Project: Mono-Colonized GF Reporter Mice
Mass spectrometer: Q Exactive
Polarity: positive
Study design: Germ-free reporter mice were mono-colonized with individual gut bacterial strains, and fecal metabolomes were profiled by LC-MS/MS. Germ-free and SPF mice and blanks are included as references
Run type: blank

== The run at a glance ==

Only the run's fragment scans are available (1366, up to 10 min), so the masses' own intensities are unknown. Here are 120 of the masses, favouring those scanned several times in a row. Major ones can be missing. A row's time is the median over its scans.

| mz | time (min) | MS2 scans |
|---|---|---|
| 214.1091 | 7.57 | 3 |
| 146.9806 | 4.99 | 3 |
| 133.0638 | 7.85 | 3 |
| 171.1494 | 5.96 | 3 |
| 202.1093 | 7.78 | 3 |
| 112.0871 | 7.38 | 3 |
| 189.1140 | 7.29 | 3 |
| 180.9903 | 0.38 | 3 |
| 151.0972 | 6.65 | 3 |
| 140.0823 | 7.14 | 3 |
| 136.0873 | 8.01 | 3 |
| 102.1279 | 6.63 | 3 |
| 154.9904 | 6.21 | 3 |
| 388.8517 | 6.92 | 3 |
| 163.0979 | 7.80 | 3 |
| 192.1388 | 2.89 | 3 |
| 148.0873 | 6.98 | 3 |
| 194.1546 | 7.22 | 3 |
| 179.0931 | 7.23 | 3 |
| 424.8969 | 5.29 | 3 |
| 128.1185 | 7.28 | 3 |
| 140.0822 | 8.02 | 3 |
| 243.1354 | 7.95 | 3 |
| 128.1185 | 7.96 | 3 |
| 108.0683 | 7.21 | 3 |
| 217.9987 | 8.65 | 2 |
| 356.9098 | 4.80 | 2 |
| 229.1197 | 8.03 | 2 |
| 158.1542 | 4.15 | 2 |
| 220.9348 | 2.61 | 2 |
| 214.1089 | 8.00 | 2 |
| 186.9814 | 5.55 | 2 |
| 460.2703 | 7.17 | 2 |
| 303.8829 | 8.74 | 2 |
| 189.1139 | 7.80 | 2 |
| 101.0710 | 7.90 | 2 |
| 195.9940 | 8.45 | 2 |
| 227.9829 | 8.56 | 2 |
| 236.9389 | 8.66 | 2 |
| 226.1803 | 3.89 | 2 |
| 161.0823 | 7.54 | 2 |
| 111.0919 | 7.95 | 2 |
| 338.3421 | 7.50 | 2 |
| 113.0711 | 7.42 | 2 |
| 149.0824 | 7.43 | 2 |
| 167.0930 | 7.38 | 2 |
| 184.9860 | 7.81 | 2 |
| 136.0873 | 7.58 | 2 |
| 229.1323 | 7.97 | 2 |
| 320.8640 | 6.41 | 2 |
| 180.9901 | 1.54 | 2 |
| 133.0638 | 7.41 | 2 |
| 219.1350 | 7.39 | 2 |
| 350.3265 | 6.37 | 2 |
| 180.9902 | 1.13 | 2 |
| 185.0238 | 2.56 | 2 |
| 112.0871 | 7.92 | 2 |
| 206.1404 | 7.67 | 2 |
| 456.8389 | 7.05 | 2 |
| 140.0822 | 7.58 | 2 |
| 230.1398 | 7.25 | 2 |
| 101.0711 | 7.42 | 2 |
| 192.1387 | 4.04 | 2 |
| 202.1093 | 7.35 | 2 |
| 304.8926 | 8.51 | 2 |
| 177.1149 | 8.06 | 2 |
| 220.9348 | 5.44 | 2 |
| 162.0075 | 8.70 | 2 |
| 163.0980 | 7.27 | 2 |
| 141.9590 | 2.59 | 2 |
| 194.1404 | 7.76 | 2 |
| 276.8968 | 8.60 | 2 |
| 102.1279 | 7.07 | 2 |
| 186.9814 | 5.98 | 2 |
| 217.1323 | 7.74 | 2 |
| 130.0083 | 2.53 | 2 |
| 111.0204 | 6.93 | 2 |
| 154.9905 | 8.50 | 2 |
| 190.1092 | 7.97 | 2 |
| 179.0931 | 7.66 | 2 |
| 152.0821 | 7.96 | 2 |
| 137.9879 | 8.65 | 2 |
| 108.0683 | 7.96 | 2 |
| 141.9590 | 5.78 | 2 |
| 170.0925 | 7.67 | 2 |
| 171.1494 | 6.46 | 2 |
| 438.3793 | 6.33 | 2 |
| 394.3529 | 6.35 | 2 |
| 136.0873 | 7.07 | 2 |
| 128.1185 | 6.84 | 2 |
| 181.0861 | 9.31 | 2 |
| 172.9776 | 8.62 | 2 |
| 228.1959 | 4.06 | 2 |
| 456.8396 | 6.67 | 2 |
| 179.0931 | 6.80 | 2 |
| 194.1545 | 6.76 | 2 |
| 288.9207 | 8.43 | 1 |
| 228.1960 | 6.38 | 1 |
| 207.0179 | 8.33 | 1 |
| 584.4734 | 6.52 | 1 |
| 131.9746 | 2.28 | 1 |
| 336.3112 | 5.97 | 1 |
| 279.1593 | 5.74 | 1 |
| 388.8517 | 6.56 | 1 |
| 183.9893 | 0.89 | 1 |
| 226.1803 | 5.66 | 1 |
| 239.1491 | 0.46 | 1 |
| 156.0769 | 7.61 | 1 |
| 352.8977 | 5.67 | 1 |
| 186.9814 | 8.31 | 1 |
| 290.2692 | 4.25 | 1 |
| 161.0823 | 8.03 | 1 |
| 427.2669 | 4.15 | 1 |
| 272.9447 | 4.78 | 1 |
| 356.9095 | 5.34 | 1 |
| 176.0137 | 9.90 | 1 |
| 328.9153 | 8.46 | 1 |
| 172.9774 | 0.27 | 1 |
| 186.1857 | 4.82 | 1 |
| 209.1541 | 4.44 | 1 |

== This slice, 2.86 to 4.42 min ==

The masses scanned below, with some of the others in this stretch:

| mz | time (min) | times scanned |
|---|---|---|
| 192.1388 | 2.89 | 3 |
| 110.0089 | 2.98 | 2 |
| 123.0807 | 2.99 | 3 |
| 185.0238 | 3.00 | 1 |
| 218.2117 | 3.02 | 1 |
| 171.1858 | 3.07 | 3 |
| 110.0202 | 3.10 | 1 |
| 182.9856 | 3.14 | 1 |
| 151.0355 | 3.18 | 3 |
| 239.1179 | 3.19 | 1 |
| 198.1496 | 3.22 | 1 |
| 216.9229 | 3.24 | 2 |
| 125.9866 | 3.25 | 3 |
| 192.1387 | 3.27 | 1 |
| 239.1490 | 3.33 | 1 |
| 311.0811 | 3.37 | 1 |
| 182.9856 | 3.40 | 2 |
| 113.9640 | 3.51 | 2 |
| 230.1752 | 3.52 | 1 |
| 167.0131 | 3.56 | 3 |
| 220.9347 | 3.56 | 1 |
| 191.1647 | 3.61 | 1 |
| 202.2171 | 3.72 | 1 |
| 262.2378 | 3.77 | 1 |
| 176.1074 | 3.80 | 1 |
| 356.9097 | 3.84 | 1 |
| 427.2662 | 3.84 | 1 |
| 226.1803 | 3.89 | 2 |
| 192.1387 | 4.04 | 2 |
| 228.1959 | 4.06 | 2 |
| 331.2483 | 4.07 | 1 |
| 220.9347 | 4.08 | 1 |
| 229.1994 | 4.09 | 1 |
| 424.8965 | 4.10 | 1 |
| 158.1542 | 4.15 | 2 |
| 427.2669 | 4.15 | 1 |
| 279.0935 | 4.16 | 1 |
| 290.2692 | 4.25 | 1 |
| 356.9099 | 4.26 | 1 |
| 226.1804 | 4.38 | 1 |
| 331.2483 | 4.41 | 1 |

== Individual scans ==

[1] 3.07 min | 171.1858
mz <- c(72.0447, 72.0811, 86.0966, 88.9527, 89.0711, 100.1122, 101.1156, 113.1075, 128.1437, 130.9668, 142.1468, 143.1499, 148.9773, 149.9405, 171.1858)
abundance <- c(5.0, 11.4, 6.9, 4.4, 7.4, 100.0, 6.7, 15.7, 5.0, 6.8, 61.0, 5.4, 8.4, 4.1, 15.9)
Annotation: Ion C10H23N2+, likely [M+H]+ of C10H22N2; structure open.
Fragment ions:
171.1858 = C10H23N2+ precursor
128.1437 = C8H18N+
113.1075 = C6H13N2+
100.1122 = C6H14N+
86.0966 = C5H12N+
72.0811 = C4H10N+
Chance of each structure for C10H22N2 [M+H]+:
N,N,N',N'-tetraethylethene-1,2-diamine, CCN(C=CN(CC)CC)CC, p=17%
not listed, p=83%

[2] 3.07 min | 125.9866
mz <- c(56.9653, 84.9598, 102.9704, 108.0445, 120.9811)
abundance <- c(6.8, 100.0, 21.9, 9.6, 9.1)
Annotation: Reads as calcium adduct ion (CaC3H4NO2+).

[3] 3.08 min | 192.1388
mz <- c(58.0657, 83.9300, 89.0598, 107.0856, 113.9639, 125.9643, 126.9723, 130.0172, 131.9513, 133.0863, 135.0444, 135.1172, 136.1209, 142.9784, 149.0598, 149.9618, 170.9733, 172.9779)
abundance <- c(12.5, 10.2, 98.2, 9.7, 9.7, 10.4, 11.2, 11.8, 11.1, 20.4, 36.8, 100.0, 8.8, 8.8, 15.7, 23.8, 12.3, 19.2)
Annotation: Tentative composition C12H18NO+. Possibly formed in the source. Some main peaks are unassigned, so the spectrum may be mixed.

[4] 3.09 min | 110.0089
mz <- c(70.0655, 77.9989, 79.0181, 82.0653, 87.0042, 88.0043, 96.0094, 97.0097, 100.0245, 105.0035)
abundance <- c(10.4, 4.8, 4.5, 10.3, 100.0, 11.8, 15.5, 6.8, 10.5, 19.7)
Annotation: Reads as magnesium adduct ion (MgC3H4NO2+).

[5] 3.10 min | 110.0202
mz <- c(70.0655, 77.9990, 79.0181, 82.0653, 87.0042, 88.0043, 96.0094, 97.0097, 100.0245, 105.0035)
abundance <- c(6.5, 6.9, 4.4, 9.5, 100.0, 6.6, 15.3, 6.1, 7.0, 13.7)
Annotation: Reads as inorganic or metal-containing ion.

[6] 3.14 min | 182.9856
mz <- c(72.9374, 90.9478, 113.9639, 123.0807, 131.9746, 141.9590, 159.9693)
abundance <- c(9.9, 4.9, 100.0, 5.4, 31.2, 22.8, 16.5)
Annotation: Reads as inorganic or metal-containing ion.

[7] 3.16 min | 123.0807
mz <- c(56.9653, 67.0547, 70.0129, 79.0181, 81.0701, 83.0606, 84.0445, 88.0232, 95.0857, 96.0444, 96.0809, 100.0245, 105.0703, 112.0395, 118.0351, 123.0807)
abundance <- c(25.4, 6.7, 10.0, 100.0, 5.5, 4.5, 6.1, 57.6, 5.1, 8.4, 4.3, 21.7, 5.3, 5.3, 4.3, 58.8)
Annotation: Ion C8H11O+, likely [M+H]+ of C8H10O; structure open.

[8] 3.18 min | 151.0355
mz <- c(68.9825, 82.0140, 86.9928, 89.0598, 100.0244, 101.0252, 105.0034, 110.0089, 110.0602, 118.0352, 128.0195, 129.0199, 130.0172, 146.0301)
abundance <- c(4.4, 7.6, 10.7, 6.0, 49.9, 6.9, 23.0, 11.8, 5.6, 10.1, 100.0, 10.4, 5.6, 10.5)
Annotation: Reads as magnesium adduct ion (MgC5H7N2O2+).

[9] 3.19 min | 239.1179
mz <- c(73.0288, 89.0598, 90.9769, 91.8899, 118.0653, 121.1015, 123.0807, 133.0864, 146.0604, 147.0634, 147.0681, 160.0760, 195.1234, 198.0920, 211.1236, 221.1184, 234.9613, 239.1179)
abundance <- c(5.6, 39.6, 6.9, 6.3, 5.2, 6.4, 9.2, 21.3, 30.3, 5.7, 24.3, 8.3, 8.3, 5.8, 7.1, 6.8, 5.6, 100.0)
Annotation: Tentative composition C15H15N2O+. This scan alone may not settle the call.

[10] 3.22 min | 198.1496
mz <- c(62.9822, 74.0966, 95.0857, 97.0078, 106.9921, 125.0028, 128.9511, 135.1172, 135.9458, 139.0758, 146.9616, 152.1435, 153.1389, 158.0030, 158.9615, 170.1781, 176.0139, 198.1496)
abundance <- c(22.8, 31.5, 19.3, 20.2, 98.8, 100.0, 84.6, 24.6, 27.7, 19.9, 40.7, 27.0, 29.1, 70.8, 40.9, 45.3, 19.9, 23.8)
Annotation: Tentative composition C11H20NO2+. This ion alone may not settle the call. Some main peaks are unassigned, so the spectrum may be mixed.

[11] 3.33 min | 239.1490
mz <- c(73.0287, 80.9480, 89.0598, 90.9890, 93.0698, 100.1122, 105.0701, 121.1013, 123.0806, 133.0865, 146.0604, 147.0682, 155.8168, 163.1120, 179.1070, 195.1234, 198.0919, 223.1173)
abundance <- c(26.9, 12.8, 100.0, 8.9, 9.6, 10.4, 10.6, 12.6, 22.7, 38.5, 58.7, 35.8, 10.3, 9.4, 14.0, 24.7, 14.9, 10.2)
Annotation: Tentatively pentaethylene glycol, OCCOCCOCCOCCOCCO (C10H22O6, [M+H]+).
Fragment ions:
223.1173 = C9H19O6+
195.1234 = C8H19O5+
133.0865 = C6H13O3+
123.0806 = C8H11O+
121.1013 = C9H13+
105.0701 = C8H9+
93.0698 = C7H9+
89.0598 = C4H9O2+
73.0287 = C3H5O2+
Chance of each structure for C10H22O6 [M+H]+:
pentaethylene glycol, OCCOCCOCCOCCOCCO, p=56%
not listed, p=44%

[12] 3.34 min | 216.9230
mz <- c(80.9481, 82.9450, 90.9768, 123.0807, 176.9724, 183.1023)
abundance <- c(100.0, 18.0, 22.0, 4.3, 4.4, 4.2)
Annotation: Reads as salt cluster ion (C2O2ClF3Na3+).

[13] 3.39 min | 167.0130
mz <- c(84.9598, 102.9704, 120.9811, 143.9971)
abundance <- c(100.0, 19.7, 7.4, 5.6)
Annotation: Reads as inorganic or metal-containing ion.

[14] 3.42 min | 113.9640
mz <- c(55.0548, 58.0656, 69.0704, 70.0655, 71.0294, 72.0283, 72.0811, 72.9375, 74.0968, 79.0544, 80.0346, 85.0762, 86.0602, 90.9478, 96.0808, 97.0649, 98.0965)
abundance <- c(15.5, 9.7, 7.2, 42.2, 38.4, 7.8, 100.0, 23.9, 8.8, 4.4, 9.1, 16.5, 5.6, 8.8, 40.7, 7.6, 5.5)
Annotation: No confident match or formula.

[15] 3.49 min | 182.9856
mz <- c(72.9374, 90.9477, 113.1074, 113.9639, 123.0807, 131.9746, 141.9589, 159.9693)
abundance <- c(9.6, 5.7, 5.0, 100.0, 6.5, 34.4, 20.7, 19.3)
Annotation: Reads as inorganic or metal-containing ion.

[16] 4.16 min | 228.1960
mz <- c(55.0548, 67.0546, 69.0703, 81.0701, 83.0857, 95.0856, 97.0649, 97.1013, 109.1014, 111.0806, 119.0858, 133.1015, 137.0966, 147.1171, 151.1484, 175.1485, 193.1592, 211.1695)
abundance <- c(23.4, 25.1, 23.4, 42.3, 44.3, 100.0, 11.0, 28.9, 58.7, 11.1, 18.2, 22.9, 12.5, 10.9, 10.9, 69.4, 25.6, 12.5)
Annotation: Composition C13H26NO2+; not identified further.
Fragment ions:
211.1695 = C13H23O2+
193.1592 = C13H21O+
175.1485 = C13H19+
151.1484 = C11H19+
147.1171 = C11H15+
133.1015 = C10H13+
119.0858 = C9H11+
111.0806 = C7H11O+
109.1014 = C8H13+
97.1013 = C7H13+
97.0649 = C6H9O+
95.0856 = C7H11+
83.0857 = C6H11+
81.0701 = C6H9+
69.0703 = C5H9+
67.0546 = C5H7+
55.0548 = C4H7+

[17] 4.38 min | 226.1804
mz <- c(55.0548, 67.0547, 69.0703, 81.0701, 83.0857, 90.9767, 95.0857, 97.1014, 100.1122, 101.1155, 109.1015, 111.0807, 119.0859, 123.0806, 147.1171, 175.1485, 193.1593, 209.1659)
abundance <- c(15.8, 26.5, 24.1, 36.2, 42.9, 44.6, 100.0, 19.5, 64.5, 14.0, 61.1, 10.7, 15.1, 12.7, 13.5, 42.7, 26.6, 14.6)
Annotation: Composition C13H24NO2+; not identified further.
Fragment ions:
147.1171 = C11H15+
123.0806 = C8H11O+
119.0859 = C9H11+
111.0807 = C7H11O+
109.1015 = C8H13+
100.1122 = C6H14N+
97.1014 = C7H13+
95.0857 = C7H11+
83.0857 = C6H11+
81.0701 = C6H9+
69.0703 = C5H9+
67.0547 = C5H7+
55.0548 = C4H7+

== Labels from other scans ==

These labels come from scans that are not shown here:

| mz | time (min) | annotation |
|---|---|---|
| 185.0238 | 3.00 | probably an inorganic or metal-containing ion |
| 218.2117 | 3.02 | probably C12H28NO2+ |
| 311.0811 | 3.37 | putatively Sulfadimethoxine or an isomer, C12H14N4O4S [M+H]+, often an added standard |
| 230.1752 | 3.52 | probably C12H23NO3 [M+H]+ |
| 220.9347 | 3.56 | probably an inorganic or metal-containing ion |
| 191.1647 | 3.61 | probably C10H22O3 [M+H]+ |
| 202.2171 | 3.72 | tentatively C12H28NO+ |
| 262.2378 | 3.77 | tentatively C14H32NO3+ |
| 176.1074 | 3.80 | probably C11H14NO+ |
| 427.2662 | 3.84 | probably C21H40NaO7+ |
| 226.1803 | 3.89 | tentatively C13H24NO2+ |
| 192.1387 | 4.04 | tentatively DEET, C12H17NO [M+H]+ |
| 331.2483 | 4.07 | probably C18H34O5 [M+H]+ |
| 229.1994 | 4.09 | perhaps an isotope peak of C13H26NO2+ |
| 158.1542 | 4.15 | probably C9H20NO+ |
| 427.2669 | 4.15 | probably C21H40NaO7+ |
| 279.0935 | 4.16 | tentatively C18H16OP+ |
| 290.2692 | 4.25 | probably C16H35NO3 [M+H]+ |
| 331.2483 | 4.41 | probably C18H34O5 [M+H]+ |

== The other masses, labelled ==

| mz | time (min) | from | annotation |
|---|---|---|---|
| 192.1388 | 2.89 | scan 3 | tentatively C12H18NO+ (the spectrum may be mixed) |
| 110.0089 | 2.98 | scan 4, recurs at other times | probably a magnesium adduct ion (perhaps background, or a peak's tail) |
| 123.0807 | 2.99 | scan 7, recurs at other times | probably C8H10O [M+H]+ (perhaps background, or a peak's tail) |
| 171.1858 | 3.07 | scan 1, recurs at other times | probably C10H22N2 [M+H]+ (perhaps background, or a peak's tail) |
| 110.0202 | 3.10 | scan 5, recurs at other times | probably an inorganic or metal-containing ion (perhaps background, or a peak's tail) |
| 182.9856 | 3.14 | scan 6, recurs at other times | probably an inorganic or metal-containing ion (perhaps background, or a peak's tail) |
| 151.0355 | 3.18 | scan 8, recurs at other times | probably a magnesium adduct ion (perhaps background, or a peak's tail) |
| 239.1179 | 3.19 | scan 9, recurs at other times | tentatively C15H15N2O+ (perhaps background, or a peak's tail) |
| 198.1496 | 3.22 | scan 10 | tentatively C11H20NO2+ (the spectrum may be mixed) |
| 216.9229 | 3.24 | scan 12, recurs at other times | probably a salt cluster ion (perhaps background, or a peak's tail) |
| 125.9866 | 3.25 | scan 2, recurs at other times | probably a calcium adduct ion (perhaps background, or a peak's tail) |
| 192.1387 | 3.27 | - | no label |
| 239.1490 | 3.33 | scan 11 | tentatively pentaethylene glycol, C10H22O6 [M+H]+, usually a lab contaminant |
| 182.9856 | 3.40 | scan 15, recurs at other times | probably an inorganic or metal-containing ion (perhaps background, or a peak's tail) |
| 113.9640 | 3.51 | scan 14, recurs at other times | no label (perhaps background, or a peak's tail) |
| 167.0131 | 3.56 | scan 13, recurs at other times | probably an inorganic or metal-containing ion (perhaps background, or a peak's tail) |
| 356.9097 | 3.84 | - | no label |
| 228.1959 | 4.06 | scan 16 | C13H26NO2+ |
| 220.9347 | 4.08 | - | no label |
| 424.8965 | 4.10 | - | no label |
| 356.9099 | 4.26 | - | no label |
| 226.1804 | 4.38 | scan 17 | C13H24NO2+ |